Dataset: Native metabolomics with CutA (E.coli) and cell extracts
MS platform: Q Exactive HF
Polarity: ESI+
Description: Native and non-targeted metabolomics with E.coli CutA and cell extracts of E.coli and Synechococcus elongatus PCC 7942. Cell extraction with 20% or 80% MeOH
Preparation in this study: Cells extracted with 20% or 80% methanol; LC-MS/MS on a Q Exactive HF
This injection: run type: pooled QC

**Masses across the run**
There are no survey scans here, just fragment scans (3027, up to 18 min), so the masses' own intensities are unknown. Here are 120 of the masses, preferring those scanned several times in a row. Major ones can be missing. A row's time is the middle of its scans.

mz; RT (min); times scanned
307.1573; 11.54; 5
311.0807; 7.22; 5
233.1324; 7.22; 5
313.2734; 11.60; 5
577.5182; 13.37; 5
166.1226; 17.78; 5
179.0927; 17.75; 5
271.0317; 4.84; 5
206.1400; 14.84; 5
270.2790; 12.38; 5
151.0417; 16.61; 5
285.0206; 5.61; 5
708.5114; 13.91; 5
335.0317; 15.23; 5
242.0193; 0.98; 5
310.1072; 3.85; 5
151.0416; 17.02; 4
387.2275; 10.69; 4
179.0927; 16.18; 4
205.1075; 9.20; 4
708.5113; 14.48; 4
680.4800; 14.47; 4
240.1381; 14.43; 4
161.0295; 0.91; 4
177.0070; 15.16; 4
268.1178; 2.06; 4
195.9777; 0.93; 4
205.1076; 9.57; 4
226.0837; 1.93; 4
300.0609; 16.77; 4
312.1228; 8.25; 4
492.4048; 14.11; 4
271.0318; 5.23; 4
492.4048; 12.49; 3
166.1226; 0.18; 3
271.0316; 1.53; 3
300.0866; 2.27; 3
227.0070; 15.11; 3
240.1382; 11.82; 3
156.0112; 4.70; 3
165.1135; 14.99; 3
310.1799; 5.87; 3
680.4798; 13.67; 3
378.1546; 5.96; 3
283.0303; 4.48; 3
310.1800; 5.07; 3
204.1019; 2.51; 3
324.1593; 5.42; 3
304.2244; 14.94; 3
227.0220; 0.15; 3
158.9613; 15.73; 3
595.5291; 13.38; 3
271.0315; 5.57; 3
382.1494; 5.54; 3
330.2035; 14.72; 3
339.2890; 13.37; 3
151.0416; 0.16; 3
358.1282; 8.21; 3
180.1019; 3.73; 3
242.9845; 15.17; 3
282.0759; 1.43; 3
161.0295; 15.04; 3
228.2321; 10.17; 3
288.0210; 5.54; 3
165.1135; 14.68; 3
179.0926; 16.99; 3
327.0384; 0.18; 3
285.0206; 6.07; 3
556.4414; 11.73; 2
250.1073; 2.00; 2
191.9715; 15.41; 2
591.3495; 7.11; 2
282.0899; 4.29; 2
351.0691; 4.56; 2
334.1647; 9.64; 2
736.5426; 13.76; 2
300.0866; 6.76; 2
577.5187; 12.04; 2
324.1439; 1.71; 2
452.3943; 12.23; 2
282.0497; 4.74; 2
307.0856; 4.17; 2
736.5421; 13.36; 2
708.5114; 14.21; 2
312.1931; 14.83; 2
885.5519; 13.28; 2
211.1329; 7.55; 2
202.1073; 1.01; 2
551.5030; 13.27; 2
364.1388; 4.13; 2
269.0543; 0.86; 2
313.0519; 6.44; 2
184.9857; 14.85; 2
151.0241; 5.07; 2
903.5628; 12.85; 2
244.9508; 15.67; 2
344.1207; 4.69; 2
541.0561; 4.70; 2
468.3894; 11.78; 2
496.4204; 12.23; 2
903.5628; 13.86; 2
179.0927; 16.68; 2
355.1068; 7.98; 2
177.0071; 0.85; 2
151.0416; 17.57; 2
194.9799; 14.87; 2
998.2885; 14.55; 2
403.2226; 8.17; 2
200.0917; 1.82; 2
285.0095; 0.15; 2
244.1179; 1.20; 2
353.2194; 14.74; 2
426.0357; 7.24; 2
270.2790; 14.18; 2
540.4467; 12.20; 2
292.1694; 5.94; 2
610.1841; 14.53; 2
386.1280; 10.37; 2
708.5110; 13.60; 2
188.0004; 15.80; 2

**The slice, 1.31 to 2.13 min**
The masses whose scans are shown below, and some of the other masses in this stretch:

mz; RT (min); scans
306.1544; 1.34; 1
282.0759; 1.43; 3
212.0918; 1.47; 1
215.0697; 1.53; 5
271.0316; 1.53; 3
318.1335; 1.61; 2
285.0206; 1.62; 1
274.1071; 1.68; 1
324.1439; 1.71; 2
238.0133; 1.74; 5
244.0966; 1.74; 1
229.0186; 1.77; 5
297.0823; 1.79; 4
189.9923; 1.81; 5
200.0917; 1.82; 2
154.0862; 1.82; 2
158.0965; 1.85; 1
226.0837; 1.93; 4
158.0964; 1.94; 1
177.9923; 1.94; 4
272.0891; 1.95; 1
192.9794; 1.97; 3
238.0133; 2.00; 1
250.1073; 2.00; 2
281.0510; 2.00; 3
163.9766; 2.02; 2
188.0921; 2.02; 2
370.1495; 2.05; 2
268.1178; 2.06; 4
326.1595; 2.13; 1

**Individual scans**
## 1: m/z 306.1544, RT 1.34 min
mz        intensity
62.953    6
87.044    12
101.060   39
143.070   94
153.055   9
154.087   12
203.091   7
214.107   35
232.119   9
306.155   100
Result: Precursor ion composition C13H24NO7+; no structure assigned.
Annotated peaks: 306.155 C13H24NO7+ precursor; 232.119 C10H18NO5+ (C3H6O2 lost); 214.107 C10H16NO4+ (C3H8O3 lost); 203.091 C9H15O5+; 154.087 C8H12NO2+; 153.055 C8H9O3+; 143.070 C7H11O3+; 101.060 C5H9O2+; 87.044 C4H7O2+

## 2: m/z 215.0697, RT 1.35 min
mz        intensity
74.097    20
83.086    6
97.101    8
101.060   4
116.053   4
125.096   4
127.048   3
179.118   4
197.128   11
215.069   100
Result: Low-mass fragments fit 101.060 C5H9O2+, 74.097 C4H12N+. Formula: undetermined. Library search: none.

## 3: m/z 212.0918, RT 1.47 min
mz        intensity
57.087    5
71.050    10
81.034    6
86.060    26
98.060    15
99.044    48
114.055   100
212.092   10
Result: Composition C10H14NO4+; not identified further. Confidence 0.99.
Annotated peaks: 212.092 C10H14NO4+ precursor; 114.055 C5H8NO2+ (C5H6O2 lost); 99.044 C5H7O2+; 98.060 C5H8NO+; 86.060 C4H8NO+; 81.034 C5H5O+; 71.050 C4H7O+

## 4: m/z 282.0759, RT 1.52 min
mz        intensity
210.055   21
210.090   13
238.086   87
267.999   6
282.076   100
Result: Composition C16H12NO4+; not identified further. Confidence 0.98.
Annotated peaks: 282.076 C16H12NO4+ precursor; 238.086 C15H12NO2+ (CO2 lost); 210.055 C13H8NO2+ (C3H4O2 lost)

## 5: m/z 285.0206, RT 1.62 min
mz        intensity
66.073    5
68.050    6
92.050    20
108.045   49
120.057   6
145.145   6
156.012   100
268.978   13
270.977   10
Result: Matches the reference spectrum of Sulfachloropyridazine. Formula C10H9ClN4O2S, ion [M+H]+, structure Nc1ccc(S(=O)(=O)Nc2ccc(Cl)nn2)cc1. Compound class: Benzenoids > Benzene and substituted derivatives.
Annotated peaks: 156.012 C6H6NO2S+ from *S(=O)(=O)c1ccc(N)cc1; 120.057 C6H6N3+; 108.045 C6H6NO+; 92.050 C6H6N+ from *c1ccc(N)cc1; 68.050 C4H6N+

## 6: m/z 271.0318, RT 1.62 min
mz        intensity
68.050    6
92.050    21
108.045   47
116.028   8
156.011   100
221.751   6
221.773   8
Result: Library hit: sulfamethizole; C9H10N4O2S2; [M+H]+; Cc1nnc(NS(=O)(=O)c2ccc(N)cc2)s1.
Annotated peaks: 156.011 C6H6NO2S+ from *S(=O)(=O)c1ccc(N)cc1; 116.028 C3H6N3S+; 108.045 C6H6NO+; 92.050 C6H6N+ from *c1ccc(N)cc1; 68.050 C4H6N+

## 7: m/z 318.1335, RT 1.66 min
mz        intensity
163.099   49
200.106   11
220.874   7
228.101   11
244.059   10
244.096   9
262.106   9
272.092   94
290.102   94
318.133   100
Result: C17H20NO5+; most likely C17H19NO5 as [M+H]+. No structure assigned. Confidence 0.85.
Annotated peaks: 318.133 C17H20NO5+ precursor; 290.102 C15H16NO5+ (C2H4 lost); 272.092 C15H14NO4+ (C2H6O lost); 163.099 C10H13NO+•

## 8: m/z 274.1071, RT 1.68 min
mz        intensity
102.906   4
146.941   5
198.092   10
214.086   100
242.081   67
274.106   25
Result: C15H16NO4+; most likely C15H15NO4 as [M+H]+. No structure assigned. Confidence 0.90.
Annotated peaks: 274.106 C15H16NO4+ precursor; 242.081 C14H12NO3+ (CH4O lost); 214.086 C13H12NO2+ (C2H4O2 lost); 198.092 C13H12NO+ (C2H4O3 lost)

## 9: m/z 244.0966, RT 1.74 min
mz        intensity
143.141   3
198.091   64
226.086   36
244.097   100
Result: C14H14NO3+; most likely C14H13NO3 as [M+H]+. No structure assigned. Confidence 0.89.
Annotated peaks: 244.097 C14H14NO3+ precursor; 226.086 C14H12NO2+ (H2O lost); 198.091 C13H12NO+ (CH2O2 lost)

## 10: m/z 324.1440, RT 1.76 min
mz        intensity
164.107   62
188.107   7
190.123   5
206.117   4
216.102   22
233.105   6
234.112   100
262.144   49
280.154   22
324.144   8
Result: Tentative composition C16H22NO6+. Confidence 0.63.
Annotated peaks: 324.144 C16H22NO6+ precursor; 280.154 C15H22NO4+ (CO2 lost); 262.144 C15H20NO3+ (CH2O3 lost); 234.112 C13H16NO3+ (C3H6O3 lost); 216.102 C13H14NO2+; 206.117 C12H16NO2+; 190.123 C12H16NO+; 188.107 C12H14NO+; 164.107 C10H14NO+

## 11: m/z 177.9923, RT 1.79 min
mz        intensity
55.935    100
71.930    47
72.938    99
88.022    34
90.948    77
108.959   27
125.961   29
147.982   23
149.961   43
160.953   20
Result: Likely inorganic or metal-containing ion. Confidence 0.80.

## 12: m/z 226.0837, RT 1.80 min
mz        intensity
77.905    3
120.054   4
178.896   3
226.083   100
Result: Tentative composition C12H13NNaO2+.

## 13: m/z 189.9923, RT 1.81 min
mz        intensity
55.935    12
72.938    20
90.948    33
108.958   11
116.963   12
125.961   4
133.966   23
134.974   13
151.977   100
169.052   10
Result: Likely inorganic or metal-containing ion. Confidence 0.80.

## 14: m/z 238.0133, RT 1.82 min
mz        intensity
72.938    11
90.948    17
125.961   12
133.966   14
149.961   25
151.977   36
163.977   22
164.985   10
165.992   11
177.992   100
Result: Likely inorganic or metal-containing ion. Confidence 0.80.

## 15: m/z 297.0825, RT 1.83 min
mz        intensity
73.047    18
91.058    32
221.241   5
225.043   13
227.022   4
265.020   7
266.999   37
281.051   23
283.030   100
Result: Probably not a sample metabolite as such: iron adduct ion, FeC10H25O4S+. Confidence 0.68.

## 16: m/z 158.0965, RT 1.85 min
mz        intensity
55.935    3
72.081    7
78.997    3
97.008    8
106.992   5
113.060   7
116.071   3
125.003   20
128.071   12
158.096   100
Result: Formula: undetermined. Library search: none.

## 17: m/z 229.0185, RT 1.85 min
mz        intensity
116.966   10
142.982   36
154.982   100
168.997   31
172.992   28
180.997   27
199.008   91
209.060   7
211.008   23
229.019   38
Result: Mass differences fit H2O to 211.008, CH2O to 199.008, C2H4O2 to 168.997. Formula: undetermined. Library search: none.

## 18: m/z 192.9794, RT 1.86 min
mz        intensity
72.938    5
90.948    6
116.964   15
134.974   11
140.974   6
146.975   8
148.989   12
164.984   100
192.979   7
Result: Likely inorganic or metal-containing ion. Confidence 0.80.

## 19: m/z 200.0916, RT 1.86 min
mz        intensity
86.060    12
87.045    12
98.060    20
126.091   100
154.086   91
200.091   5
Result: C9H14NO4+; most likely C9H13NO4 as [M+H]+. No structure assigned. Confidence 0.72.
Annotated peaks: 200.091 C9H14NO4+ precursor; 154.086 C8H12NO2+ (CH2O2 lost); 126.091 C7H12NO+ (C2H2O3 lost); 98.060 C5H8NO+; 87.045 C4H7O2+; 86.060 C4H8NO+

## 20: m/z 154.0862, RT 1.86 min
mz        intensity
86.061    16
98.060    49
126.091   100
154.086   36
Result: Composition C8H12NO2+; not identified further. Confidence 1.00.
Annotated peaks: 154.086 C8H12NO2+ precursor; 126.091 C7H12NO+ (CO lost); 98.060 C5H8NO+ (C3H4O lost); 86.061 C4H8NO+ (C4H4O lost)

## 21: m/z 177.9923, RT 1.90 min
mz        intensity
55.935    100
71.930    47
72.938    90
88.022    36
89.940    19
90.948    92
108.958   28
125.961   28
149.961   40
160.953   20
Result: Likely inorganic or metal-containing ion. Confidence 0.80.

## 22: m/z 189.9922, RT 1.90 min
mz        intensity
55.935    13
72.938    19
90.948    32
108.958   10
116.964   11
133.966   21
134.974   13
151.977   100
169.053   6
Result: Likely inorganic or metal-containing ion. Confidence 0.80.

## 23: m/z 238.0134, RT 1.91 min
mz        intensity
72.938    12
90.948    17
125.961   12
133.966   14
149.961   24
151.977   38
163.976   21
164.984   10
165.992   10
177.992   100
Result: Likely inorganic or metal-containing ion. Confidence 0.80.

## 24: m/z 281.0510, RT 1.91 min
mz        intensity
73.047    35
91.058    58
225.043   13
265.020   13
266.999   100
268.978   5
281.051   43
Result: Likely siloxane background ion. Confidence 0.95.

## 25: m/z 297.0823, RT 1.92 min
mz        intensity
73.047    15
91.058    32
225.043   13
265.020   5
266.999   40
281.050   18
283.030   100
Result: Probably not a sample metabolite as such: iron adduct ion, FeC10H25O4S+. Confidence 0.68.

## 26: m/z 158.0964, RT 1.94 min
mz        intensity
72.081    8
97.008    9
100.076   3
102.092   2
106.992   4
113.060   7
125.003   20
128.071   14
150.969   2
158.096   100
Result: Formula: undetermined. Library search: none.

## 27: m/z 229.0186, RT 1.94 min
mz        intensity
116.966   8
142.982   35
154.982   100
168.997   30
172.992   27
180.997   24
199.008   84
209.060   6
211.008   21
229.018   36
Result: Mass differences fit H2O to 211.008, CH2O to 199.008, C2H4O2 to 168.997. Formula: undetermined. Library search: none.

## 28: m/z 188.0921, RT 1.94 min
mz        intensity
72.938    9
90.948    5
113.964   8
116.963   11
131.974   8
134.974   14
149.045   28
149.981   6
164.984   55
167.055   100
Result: Likely siloxane background ion. Confidence 0.95.

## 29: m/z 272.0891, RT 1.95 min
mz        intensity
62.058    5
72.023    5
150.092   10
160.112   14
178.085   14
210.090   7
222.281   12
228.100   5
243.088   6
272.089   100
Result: Tentative composition C13H15NNaO4+. Confidence 0.74.
Annotated peaks: 272.089 C13H15NNaO4+ precursor; 243.088 C12H14NNaO3+•; 228.100 C12H15NNaO2+ (CO2 lost); 210.090 C12H13NNaO+ (CH2O3 lost); 160.112 C11H14N+; 150.092 C9H12NO+

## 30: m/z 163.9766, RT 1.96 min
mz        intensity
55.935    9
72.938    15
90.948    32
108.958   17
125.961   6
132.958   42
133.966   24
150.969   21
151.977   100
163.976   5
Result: Likely inorganic or metal-containing ion. Confidence 0.80.

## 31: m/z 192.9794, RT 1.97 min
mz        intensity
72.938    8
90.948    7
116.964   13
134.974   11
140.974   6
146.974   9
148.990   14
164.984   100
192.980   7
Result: Likely inorganic or metal-containing ion. Confidence 0.80.

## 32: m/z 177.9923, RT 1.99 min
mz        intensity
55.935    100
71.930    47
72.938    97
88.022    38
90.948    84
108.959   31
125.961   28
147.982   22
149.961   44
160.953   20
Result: Likely inorganic or metal-containing ion. Confidence 0.80.

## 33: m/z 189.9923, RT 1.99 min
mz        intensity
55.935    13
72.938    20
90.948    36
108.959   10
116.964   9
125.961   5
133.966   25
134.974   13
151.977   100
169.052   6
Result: Likely inorganic or metal-containing ion. Confidence 0.80.

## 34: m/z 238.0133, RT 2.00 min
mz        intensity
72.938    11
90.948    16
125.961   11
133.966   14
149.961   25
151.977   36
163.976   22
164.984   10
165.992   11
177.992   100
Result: Likely inorganic or metal-containing ion. Confidence 0.80.

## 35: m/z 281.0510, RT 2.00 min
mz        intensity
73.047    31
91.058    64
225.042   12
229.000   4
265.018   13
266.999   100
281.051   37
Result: Likely siloxane background ion. Confidence 0.95.

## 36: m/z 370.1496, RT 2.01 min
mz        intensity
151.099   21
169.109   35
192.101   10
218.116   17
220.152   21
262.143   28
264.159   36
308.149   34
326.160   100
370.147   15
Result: Mass differences fit CO2 to 326.160. Formula: undetermined. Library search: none.

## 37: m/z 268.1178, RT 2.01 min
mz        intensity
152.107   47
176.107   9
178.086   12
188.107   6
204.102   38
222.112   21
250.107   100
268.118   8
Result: C13H18NO5+; most likely C13H17NO5 as [M+H]+. No structure assigned. Confidence 0.89.
Annotated peaks: 268.118 C13H18NO5+ precursor; 250.107 C13H16NO4+ (H2O lost); 222.112 C12H16NO3+ (CH2O2 lost); 204.102 C12H14NO2+ (CH2O2 + H2O lost); 188.107 C12H14NO+ (CH4O4 lost); 178.086 C10H12NO2+ (C3H6O3 lost); 176.107 C11H14NO+ (C2H4O4 lost); 152.107 C9H14NO+

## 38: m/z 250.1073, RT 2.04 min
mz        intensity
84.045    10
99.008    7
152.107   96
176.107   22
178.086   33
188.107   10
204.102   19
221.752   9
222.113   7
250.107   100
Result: Appears at about the same time as scan 37, and together they fit one molecule, C13H17NO5, as [M+H]+ there and [M+H-H2O]+ here. So this ion is probably C13H16NO4+.
Annotated peaks: 250.107 C13H16NO4+ precursor; 222.113 C12H16NO3+ (CO lost); 204.102 C12H14NO2+ (CH2O2 lost); 188.107 C12H14NO+ (CH2O3 lost); 178.086 C10H12NO2+ (C3H4O2 lost); 176.107 C11H14NO+ (C2H2O3 lost); 152.107 C9H14NO+ (C4H2O3 lost); 99.008 C4H3O3+; 84.045 C4H6NO+

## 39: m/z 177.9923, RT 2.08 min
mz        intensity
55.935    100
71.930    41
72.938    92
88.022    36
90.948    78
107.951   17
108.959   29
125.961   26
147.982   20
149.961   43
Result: Likely inorganic or metal-containing ion. Confidence 0.80.

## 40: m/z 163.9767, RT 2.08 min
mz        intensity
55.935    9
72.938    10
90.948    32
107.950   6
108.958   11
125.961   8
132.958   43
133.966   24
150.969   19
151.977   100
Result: Likely inorganic or metal-containing ion. Confidence 0.80.

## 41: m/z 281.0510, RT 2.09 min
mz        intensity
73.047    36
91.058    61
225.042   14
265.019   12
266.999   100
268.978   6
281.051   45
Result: Likely siloxane background ion. Confidence 0.95.

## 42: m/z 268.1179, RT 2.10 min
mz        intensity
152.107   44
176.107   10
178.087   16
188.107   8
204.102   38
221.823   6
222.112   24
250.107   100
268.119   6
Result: C13H18NO5+; most likely C13H17NO5 as [M+H]+. No structure assigned. Confidence 0.89.
Annotated peaks: 268.119 C13H18NO5+ precursor; 250.107 C13H16NO4+ (H2O lost); 222.112 C12H16NO3+ (CH2O2 lost); 204.102 C12H14NO2+ (CH2O2 + H2O lost); 188.107 C12H14NO+ (CH4O4 lost); 178.087 C10H12NO2+ (C3H6O3 lost); 176.107 C11H14NO+ (C2H4O4 lost); 152.107 C9H14NO+

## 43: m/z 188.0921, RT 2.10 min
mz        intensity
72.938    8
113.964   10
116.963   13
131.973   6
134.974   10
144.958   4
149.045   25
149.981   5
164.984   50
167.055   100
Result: Likely siloxane background ion. Confidence 0.95.

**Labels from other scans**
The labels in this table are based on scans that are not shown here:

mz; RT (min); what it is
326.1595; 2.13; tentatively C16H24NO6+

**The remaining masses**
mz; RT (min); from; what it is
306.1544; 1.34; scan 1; C13H24NO7+
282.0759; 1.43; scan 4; C16H12NO4+
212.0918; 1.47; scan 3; C10H14NO4+
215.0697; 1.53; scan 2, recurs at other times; unknown (perhaps background, or a peak's tail)
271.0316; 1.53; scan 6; putatively sulfamethizole, C9H10N4O2S2 [M+H]+, often an added standard
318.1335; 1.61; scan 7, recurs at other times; probably C17H19NO5 [M+H]+ (perhaps background, or a peak's tail)
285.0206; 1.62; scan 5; putatively Sulfachloropyridazine, C10H9ClN4O2S [M+H]+, often an added standard
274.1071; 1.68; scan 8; probably C15H15NO4 [M+H]+
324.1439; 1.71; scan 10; tentatively C16H22NO6+
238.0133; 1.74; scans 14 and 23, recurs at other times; probably an inorganic or metal-containing ion (perhaps background, or a peak's tail)
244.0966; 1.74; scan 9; probably C14H13NO3 [M+H]+
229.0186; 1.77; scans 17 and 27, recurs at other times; unknown (perhaps background, or a peak's tail)
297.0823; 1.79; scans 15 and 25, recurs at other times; probably an iron adduct ion (perhaps background, or a peak's tail)
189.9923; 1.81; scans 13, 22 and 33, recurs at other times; probably an inorganic or metal-containing ion (perhaps background, or a peak's tail)
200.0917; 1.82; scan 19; probably C9H13NO4 [M+H]+
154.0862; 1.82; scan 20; C8H12NO2+
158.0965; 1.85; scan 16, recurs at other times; unknown (perhaps background, or a peak's tail)
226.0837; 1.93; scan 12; tentatively C12H13NNaO2+
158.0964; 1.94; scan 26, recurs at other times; unknown (perhaps background, or a peak's tail)
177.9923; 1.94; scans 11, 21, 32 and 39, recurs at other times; probably an inorganic or metal-containing ion (perhaps background, or a peak's tail)
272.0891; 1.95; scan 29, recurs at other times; tentatively C13H15NNaO4+ (perhaps background, or a peak's tail)
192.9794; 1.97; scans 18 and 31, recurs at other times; probably an inorganic or metal-containing ion (perhaps background, or a peak's tail)
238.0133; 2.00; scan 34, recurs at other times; probably an inorganic or metal-containing ion (perhaps background, or a peak's tail)
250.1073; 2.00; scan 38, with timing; probably [M+H-H2O]+ of the molecule that gives 268.1178 (C13H17NO5)
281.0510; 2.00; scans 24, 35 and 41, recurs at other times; probably a siloxane background ion (perhaps background, or a peak's tail)
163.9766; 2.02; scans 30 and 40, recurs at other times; probably an inorganic or metal-containing ion (perhaps background, or a peak's tail)
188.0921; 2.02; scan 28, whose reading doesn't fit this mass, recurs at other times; unknown (perhaps background, or a peak's tail)
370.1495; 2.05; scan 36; unknown
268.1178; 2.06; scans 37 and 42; probably C13H17NO5 [M+H]+

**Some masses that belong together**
- At 2.06 min, 2 masses probably come from one molecule, C13H17NO5: 268.1178 [M+H]+ and 250.1073 [M+H-H2O]+.